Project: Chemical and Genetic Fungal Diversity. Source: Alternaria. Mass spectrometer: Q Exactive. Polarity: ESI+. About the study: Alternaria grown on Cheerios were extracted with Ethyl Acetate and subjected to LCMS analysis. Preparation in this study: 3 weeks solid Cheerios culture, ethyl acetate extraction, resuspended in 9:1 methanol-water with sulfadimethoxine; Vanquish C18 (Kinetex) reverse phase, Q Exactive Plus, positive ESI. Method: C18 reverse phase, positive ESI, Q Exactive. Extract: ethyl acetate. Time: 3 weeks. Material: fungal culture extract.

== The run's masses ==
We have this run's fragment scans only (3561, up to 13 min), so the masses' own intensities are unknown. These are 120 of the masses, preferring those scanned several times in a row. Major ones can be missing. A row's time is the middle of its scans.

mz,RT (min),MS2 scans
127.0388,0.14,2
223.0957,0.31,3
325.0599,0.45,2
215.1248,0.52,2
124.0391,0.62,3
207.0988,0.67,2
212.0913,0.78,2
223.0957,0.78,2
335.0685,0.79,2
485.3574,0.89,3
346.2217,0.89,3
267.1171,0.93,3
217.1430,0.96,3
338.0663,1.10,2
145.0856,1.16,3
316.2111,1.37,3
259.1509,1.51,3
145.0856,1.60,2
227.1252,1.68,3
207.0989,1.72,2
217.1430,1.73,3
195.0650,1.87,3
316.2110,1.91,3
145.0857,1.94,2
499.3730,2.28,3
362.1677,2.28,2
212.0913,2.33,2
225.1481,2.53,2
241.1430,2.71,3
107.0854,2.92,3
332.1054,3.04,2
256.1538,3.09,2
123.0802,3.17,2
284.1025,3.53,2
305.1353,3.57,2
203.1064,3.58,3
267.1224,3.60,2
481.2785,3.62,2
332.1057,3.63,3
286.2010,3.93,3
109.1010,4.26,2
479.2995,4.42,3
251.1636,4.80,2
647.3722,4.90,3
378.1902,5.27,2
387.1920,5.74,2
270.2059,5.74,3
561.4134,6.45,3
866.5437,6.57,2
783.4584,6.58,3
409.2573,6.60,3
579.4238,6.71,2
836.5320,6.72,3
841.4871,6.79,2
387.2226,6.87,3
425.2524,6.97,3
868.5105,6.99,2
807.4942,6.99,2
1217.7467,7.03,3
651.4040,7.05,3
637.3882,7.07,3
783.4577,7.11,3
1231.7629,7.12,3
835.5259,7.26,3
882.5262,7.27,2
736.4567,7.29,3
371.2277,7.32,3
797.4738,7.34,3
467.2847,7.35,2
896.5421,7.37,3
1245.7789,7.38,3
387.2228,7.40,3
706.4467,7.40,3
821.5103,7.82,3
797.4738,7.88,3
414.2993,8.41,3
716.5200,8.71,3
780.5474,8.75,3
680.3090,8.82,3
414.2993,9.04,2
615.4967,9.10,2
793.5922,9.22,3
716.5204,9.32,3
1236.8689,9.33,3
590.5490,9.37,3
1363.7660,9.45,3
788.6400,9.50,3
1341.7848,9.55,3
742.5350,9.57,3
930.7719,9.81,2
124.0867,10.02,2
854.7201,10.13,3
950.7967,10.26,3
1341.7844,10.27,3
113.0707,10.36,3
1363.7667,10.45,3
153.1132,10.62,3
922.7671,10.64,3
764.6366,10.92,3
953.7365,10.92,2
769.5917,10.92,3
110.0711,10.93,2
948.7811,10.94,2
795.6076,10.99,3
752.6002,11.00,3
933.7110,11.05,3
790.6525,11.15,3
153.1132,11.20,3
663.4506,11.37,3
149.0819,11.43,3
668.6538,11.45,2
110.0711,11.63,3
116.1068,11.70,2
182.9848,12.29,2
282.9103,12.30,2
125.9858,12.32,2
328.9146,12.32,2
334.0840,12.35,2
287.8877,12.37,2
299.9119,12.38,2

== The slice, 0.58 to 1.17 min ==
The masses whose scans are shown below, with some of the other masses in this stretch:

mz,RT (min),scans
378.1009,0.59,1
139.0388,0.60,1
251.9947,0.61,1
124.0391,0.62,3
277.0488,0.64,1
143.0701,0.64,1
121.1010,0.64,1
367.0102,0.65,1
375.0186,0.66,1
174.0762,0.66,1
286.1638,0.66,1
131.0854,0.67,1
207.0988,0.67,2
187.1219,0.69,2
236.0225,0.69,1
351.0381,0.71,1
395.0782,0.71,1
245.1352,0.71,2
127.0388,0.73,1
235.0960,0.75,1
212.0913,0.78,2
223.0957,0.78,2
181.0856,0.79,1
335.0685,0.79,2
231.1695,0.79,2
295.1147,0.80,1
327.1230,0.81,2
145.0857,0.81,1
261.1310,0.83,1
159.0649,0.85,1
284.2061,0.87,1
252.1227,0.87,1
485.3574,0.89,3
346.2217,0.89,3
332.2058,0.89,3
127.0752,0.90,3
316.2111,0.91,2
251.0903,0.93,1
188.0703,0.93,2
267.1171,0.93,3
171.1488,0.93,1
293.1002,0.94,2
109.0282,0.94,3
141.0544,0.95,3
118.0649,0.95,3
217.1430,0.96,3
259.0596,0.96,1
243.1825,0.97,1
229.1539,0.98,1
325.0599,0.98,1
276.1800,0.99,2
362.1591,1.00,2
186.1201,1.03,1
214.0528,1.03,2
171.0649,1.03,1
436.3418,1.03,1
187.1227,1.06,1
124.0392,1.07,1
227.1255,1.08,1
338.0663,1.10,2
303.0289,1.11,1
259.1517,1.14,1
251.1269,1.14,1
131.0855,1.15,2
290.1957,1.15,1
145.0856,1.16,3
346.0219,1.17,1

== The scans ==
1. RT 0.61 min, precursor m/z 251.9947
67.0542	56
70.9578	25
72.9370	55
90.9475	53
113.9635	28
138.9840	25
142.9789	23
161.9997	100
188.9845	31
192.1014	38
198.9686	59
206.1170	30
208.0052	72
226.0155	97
Reads as iron adduct ion (FeC9H10NO4+).

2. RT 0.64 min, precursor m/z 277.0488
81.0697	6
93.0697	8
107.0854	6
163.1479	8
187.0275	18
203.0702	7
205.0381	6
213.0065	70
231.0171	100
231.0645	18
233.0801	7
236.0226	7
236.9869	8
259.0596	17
Reads as metal adduct ion.

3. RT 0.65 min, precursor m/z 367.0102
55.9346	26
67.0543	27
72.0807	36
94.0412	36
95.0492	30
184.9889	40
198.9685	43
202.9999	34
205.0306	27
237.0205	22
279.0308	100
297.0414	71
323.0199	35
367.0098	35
Reads as iron adduct ion (FeC14H15O8+).

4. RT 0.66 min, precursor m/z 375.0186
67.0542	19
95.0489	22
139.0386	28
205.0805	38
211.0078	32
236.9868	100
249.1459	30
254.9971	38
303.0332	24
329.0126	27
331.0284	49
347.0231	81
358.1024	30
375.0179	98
The ion is best explained as C13H11O13+.
Peak assignments: 375.0179: precursor | 347.0231: C12H11O12+ (loss of CO) | 331.0284: C12H11O11+ (loss of CO2) | 329.0126: C12H9O11+ (loss of CH2O2) | 303.0332: C11H11O10+ (loss of C2O3) | 254.9971: C6H7O11+ | 236.9868: C6H5O10+ | 211.0078: C5H7O9+ | 139.0386: C7H7O3+ | 95.0489: C6H7O+ | 67.0542: C5H7+

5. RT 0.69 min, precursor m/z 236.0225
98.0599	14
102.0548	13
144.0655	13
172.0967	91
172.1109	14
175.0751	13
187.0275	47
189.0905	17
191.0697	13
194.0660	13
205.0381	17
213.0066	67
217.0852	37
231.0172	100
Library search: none. No formula scored well. Low-mass fragments fit 144.0655 C6H10NO3+, 102.0548 C4H8NO2+, 98.0599 C5H8NO+.

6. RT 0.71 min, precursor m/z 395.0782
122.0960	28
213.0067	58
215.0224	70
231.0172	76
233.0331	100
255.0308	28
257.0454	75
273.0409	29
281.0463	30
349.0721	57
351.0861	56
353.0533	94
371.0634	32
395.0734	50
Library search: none. No formula scored well. Precursor loses CH2O2 to 349.0721. Low-mass fragments fit 122.0960 C8H12N+.

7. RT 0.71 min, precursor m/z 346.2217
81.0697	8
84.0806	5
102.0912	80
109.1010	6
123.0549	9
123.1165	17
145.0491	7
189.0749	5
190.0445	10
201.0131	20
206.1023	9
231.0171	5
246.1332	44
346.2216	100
C17H32NO6+; most likely C17H31NO6 as [M+H]+. No structure assigned.
Possible structures for C17H31NO6 [M+H]+ (probability): CC1(C)CC(O)CC(C)(C)N1CCOC(=O)CCC(=O)OCCO (in silico), p=16% | COC(=O)CC(OCCN1C(C)(C)CC(O)CC1(C)C)C(=O)OC, p=3% | not listed, p=81%
Peak assignments: 346.2216: precursor | 246.1332: C11H20NO5+ | 206.1023: C8H16NO5+ | 189.0749: C8H13O5+ | 145.0491: C6H9O4+ | 123.1165: C9H15+ | 109.1010: C8H13+ | 102.0912: C5H12NO+ | 84.0806: C5H10N+ | 81.0697: C6H9+

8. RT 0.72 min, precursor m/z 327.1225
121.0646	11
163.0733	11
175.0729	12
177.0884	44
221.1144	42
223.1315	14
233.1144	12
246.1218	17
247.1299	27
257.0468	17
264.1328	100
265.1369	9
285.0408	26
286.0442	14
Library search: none. No formula scored well. Low-mass fragments fit 121.0646 C8H9O+.

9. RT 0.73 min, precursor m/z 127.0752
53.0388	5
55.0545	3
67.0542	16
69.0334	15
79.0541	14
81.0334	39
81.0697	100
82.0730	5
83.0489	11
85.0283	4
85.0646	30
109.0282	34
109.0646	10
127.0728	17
The ion is C7H11O2+.
Peak assignments: 109.0646: C7H9O+ (loss of H2O) | 85.0646: C5H9O+ (loss of C2H2O) | 85.0283: C4H5O2+ (loss of C3H6) | 83.0489: C5H7O+ (loss of C2H4O) | 81.0697: C6H9+ (loss of CH2O2) | 81.0334: C5H5O+ (loss of C2H6O) | 79.0541: C6H7+ (loss of CH4O2) | 69.0334: C4H5O+ (loss of C3H6O) | 67.0542: C5H7+ (loss of C2H4O2) | 53.0388: C4H5+ (loss of C3H6O2)

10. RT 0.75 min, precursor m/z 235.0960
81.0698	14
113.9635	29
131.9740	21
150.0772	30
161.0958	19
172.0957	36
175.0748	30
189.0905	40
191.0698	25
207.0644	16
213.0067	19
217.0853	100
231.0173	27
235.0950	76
The ion is C13H15O4+.
Possible structures for C13H14O4 [M+H]+ (probability): Monavalerolactone, Cc1cc(O)cc(O)c1C=C1CC(C)OC1=O, p=14% | not listed, p=86%
Peak assignments: 235.0950: precursor | 217.0853: C13H13O3+ (loss of H2O) | 207.0644: C11H11O4+ (loss of C2H4) | 191.0698: C11H11O3+ (loss of C2H4O) | 189.0905: C12H13O2+ (loss of CH2O2) | 175.0748: C11H11O2+ (loss of C2H4O2) | 161.0958: C11H13O+ (loss of C2H2O3) | 81.0698: C6H9+

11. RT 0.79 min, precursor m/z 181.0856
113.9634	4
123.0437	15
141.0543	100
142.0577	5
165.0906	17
The ion is C10H13O3+.
Peak assignments: 141.0543: C7H9O3+ (loss of C3H4) | 123.0437: C7H7O2+ (loss of C3H6O)

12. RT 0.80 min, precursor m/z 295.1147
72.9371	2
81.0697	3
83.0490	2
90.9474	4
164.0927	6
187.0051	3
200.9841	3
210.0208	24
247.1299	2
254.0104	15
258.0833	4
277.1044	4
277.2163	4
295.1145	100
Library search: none. No formula scored well. Precursor loses H2O to 277.1044. Low-mass fragments fit 164.0927 C7H10N5+, 83.0490 C5H7O+, 81.0697 C6H9+.

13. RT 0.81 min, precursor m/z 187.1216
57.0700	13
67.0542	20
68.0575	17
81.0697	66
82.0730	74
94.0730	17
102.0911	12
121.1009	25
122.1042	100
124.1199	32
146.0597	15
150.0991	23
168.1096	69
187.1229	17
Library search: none. No formula scored well. Low-mass fragments fit 81.0697 C6H9+, 67.0542 C5H7+, 57.0700 C4H9+.

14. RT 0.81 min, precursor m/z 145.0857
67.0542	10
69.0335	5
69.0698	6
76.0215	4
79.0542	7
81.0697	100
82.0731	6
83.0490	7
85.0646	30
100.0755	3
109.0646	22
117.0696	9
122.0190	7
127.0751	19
C7H13O3+; most likely C7H12O3 as [M+H]+. No structure assigned.
Peak assignments: 127.0751: C7H11O2+ (loss of H2O) | 109.0646: C7H9O+ (loss of 2 H2O) | 85.0646: C5H9O+ (loss of C2H4O2) | 83.0490: C5H7O+ (loss of C2H6O2) | 81.0697: C6H9+ (loss of CH2O2 + H2O) | 79.0542: C6H7+ | 69.0698: C5H9+ (loss of C2H4O3) | 69.0335: C4H5O+ (loss of C3H8O2) | 67.0542: C5H7+ (loss of C2H6O3)

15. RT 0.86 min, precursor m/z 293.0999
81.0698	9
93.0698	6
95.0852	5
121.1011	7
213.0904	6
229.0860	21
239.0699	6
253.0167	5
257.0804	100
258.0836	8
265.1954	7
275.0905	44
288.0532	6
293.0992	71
Tentative: Altenuene (C15H16O6, [M+H]+), COc1cc(O)c2c(c1)C1=CC(O)C(O)CC1(C)OC2=O, or a close isomer. Compound class: Benzopyrans.
Peak assignments: 293.0992: precursor | 275.0905: C15H15O5+ (loss of H2O) | 257.0804: C15H13O4+ (loss of 2 H2O) | 239.0699: C15H11O3+ (loss of 3 H2O) | 229.0860: C14H13O3+ (loss of CH2O2 + H2O) | 213.0904: C14H13O2+ (loss of CH4O4)

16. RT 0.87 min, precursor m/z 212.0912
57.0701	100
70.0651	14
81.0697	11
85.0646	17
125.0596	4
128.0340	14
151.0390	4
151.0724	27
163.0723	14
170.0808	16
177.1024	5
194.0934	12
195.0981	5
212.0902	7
The ion is C10H14NO4+.
Peak assignments: 212.0902: precursor | 170.0808: C8H12NO3+ (loss of C2H2O) | 151.0390: C8H7O3+ (loss of C2H7NO) | 128.0340: C5H6NO3+ (loss of C5H8O) | 125.0596: C7H9O2+ (loss of C3H5NO2) | 85.0646: C5H9O+ | 81.0697: C6H9+ | 70.0651: C4H8N+ | 57.0701: C4H9+

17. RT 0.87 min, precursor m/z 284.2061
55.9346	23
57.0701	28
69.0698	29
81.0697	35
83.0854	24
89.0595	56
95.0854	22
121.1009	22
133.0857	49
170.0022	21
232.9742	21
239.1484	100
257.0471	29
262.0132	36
Tentative composition C12H30NO6+.
Peak assignments: 239.1484: C10H23O6+ (loss of C2H7N) | 133.0857: C6H13O3+ | 95.0854: C7H11+ | 89.0595: C4H9O2+ | 83.0854: C6H11+ | 81.0697: C6H9+ | 69.0698: C5H9+ | 57.0701: C4H9+

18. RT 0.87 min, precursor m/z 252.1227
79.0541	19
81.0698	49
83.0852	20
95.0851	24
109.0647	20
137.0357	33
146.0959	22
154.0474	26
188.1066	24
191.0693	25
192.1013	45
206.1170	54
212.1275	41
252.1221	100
The ion is C13H18NO4+.
Peak assignments: 252.1221: precursor | 206.1170: C12H16NO2+ (loss of CH2O2) | 192.1013: C11H14NO2+ (loss of C2H4O2) | 191.0693: C11H11O3+ (loss of C2H7NO) | 188.1066: C12H14NO+ (loss of CH2O2 + H2O) | 146.0959: C10H12N+ | 109.0647: C7H9O+ | 95.0851: C7H11+ | 83.0852: C6H11+ | 81.0698: C6H9+ | 79.0541: C6H7+

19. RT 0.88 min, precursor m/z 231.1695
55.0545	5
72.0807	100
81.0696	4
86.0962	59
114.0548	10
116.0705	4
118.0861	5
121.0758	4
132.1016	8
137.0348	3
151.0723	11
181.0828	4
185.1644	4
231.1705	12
C11H23N2O3+; most likely C11H22N2O3 as [M+H]+. No structure assigned. Likely class: Carboxylic acids and derivatives.
Possible structures for C11H22N2O3 [M+H]+ (probability): Valylleucine, CC(C)CC(NC(=O)C(N)C(C)C)C(=O)O, p=14% | ValylIsoleucine, CCC(C)C(NC(=O)C(N)C(C)C)C(=O)O, p=6% | not listed, p=80%
Peak assignments: 231.1705: precursor | 185.1644: C10H21N2O+ (loss of CH2O2) | 132.1016: C6H14NO2+ (loss of C5H9NO) | 118.0861: C5H12NO2+ | 114.0548: C5H8NO2+ | 86.0962: C5H12N+ | 72.0807: C4H10N+ | 55.0545: C4H7+

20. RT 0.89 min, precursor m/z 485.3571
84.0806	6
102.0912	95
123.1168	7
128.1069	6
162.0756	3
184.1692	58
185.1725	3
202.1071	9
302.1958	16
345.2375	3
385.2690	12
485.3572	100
C26H49N2O6+; most likely C26H48N2O6 as [M+H]+. No structure assigned. Likely class: Piperidines.
Possible structures for C26H48N2O6 [M+H]+ (probability): CC1(C)CC(OC(=O)CCC(=O)OC2CC(C)(C)N(CCO)C(C)(C)C2)CC(C)(C)N1CCO, p=49% | CCON1C(C)(C)CC(OC(=O)CCC(=O)OC2CC(C)(C)N(OCC)C(C)(C)C2)CC1(C)C, p=5% | not listed, p=46%
Peak assignments: 485.3572: precursor | 385.2690: C20H37N2O5+ | 302.1958: C15H28NO5+ | 202.1071: C9H16NO4+ | 184.1692: C11H22NO+ | 128.1069: C7H14NO+ | 123.1168: C9H15+ | 102.0912: C5H12NO+ | 84.0806: C5H10N+

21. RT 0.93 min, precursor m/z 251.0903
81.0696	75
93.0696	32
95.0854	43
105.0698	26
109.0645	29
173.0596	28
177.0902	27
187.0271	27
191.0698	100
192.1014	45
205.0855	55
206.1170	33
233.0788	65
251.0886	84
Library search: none. No formula scored well. Precursor loses H2O to 233.0788, CH2O2 to 205.0855, C2H4O2 to 191.0698, C2H2O3 to 177.0902. Low-mass fragments fit 109.0645 C7H9O+, 105.0698 C8H9+, 95.0854 C7H11+, 93.0696 C7H9+, 81.0696 C6H9+.

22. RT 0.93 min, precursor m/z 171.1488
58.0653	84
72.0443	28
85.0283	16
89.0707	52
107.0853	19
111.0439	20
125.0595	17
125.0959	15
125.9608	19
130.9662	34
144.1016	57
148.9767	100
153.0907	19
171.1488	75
Tentative composition C9H19N2O+.

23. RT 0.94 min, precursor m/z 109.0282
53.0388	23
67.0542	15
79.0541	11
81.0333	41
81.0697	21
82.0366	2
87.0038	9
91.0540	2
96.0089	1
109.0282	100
[M+H-H2O]+ of C6H6O3; a weak lead is 5-Hydroxymethyl-2-furancarboxaldehyde, O=Cc1ccc(CO)o1 or something close to it.
Possible structures (probability): 5-Hydroxymethyl-2-furancarboxaldehyde, O=Cc1ccc(CO)o1 as [M+H-H2O]+, p=27% | 1,4-benzoquinone, O=C1C=CC(=O)C=C1 as [M+H]+, p=4% | not listed, p=69%
Peak assignments: 109.0282: precursor | 81.0333: C5H5O+ (loss of CO) | 53.0388: C4H5+ (loss of C2O2)

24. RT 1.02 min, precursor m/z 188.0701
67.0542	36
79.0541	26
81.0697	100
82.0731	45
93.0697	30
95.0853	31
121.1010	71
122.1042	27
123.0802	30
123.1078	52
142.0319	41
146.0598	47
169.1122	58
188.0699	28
Tentative composition C11H10NO2+. Some main peaks are unassigned, so the spectrum may be mixed.

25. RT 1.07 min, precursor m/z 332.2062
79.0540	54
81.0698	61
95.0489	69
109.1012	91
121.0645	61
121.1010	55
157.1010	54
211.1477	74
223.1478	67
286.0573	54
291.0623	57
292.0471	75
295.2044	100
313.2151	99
The ion is C16H30NO6+. This scan alone may not settle the call.
Peak assignments: 157.1010: C12H13+ | 121.0645: C8H9O+ | 109.1012: C8H13+ | 95.0489: C6H7O+ | 81.0698: C6H9+ | 79.0540: C6H7+

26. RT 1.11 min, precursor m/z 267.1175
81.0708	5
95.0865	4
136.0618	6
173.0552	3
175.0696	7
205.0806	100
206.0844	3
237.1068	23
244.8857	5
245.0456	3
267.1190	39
C8H16N6NaO3+; most likely C8H16N6O3 as [M+Na]+. No structure assigned. This scan alone may not settle the call.
Possible structures for C8H16N6O3 [M+Na]+ (probability): COCN(COC)c1nc(N)nc(NCO)n1, p=34% | COCNc1nc(NCO)nc(NCOC)n1, p=7% | COCNc1nc(N)nc(N(CO)COC)n1, p=4% | not listed, p=55%
Peak assignments: 267.1190: precursor | 237.1068: C7H14N6NaO2+ (loss of CH2O) | 205.0806: C6H10N6NaO+ (loss of C2H6O2) | 136.0618: C5H6N5+

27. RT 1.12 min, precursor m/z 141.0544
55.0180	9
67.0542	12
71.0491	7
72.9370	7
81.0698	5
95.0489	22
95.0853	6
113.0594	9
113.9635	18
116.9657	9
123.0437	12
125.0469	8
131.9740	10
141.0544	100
C7H9O3+; most likely C7H8O3 as [M+H]+. No structure assigned.
Peak assignments: 141.0544: precursor | 123.0437: C7H7O2+ (loss of H2O) | 113.0594: C6H9O2+ (loss of CO) | 95.0489: C6H7O+ (loss of CH2O2) | 71.0491: C4H7O+ (loss of C3H2O2) | 67.0542: C5H7+ (loss of C2H2O3) | 55.0180: C3H3O+ (loss of C4H6O2)

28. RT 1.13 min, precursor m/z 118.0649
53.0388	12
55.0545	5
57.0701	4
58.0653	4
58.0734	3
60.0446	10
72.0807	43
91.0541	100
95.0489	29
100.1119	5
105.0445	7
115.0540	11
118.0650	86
Tentative composition C8H8N+. This scan alone may not settle the call.
Peak assignments: 118.0650: precursor | 91.0541: C7H7+ (loss of HCN) | 53.0388: C4H5+ (loss of C4H3N)

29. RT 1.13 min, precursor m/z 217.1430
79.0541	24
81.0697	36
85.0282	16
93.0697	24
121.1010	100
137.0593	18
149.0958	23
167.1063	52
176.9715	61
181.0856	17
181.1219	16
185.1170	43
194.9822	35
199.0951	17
C11H21O4+; most likely C11H20O4 as [M+H]+. No structure assigned.
Peak assignments: 185.1170: C10H17O3+ (loss of CH4O) | 181.1219: C11H17O2+ (loss of 2 H2O) | 167.1063: C10H15O2+ | 149.0958: C10H13O+ | 137.0593: C8H9O2+ | 93.0697: C7H9+ | 85.0282: C4H5O2+ | 81.0697: C6H9+ | 79.0541: C6H7+

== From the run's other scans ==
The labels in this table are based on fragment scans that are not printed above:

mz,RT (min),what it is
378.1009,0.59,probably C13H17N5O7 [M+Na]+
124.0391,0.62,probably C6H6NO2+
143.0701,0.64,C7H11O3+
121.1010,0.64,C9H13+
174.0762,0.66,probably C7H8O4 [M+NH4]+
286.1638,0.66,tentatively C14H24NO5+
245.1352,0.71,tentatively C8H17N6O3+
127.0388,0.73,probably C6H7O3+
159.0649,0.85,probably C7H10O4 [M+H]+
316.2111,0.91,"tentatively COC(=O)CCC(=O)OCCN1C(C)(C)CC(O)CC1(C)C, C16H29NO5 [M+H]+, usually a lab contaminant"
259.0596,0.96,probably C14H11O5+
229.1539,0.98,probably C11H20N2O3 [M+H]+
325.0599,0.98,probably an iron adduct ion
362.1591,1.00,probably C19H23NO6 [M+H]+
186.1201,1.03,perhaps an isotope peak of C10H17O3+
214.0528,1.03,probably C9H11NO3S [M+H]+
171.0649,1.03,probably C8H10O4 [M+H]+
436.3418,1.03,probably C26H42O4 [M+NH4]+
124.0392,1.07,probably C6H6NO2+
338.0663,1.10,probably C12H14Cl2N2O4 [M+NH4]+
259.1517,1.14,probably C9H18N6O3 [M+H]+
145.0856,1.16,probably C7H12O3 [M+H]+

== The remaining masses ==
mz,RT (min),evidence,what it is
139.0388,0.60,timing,probably [M+H-H2O]+ of the molecule that gives 174.0762 (C7H8O4)
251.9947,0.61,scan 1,probably an iron adduct ion
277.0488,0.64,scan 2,probably a metal adduct ion
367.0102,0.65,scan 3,probably an iron adduct ion
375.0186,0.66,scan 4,C13H11O13+
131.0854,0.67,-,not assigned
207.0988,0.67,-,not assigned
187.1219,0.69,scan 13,not assigned
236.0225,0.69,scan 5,not assigned
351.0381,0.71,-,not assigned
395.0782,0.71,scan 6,not assigned
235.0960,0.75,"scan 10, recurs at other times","C13H15O4+ (perhaps background, or a peak's tail)"
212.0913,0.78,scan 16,C10H14NO4+
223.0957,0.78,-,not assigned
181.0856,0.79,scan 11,C10H13O3+
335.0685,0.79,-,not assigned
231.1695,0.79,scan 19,probably C11H22N2O3 [M+H]+
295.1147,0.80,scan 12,not assigned
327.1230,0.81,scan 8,not assigned
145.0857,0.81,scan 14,probably C7H12O3 [M+H]+
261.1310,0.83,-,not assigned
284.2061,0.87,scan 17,tentatively C12H30NO6+
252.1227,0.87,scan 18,C13H18NO4+
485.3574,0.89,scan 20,probably C26H48N2O6 [M+H]+
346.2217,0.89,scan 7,probably C17H31NO6 [M+H]+
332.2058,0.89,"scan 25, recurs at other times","probably C16H30NO6+ (perhaps background, or a peak's tail)"
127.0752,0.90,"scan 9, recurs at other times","C7H11O2+ (perhaps background, or a peak's tail)"
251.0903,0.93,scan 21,not assigned
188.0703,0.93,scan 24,tentatively C11H10NO2+ (the spectrum may be mixed)
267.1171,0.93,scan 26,probably C8H16N6O3 [M+Na]+
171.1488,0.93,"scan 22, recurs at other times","tentatively C9H19N2O+ (perhaps background, or a peak's tail)"
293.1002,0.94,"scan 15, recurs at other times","tentatively Altenuene or an isomer, C15H16O6 [M+H]+ (perhaps background, or a peak's tail)"
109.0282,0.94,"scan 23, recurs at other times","tentatively 5-Hydroxymethyl-2-furancarboxaldehyde or an isomer, C6H6O3 [M+H-H2O]+ (perhaps background, or a peak's tail)"
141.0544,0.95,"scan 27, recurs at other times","probably C7H8O3 [M+H]+ (perhaps background, or a peak's tail)"
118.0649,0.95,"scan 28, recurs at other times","tentatively C8H8N+ (perhaps background, or a peak's tail)"
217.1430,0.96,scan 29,probably C11H20O4 [M+H]+
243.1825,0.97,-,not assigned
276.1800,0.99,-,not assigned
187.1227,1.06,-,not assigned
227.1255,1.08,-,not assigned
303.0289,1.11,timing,probably [M+H-H2O]+ of the molecule that gives 338.0663 (C12H14Cl2N2O4)
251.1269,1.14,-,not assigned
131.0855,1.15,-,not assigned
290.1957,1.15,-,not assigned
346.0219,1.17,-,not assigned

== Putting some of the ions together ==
- At 0.66 min, 2 masses probably come from one molecule, C7H8O4: 174.0762 [M+NH4]+ and 139.0388 [M+H-H2O]+.
- At 1.10 min, 2 masses probably come from one molecule, C12H14Cl2N2O4: 338.0663 [M+NH4]+ and 303.0289 [M+H-H2O]+.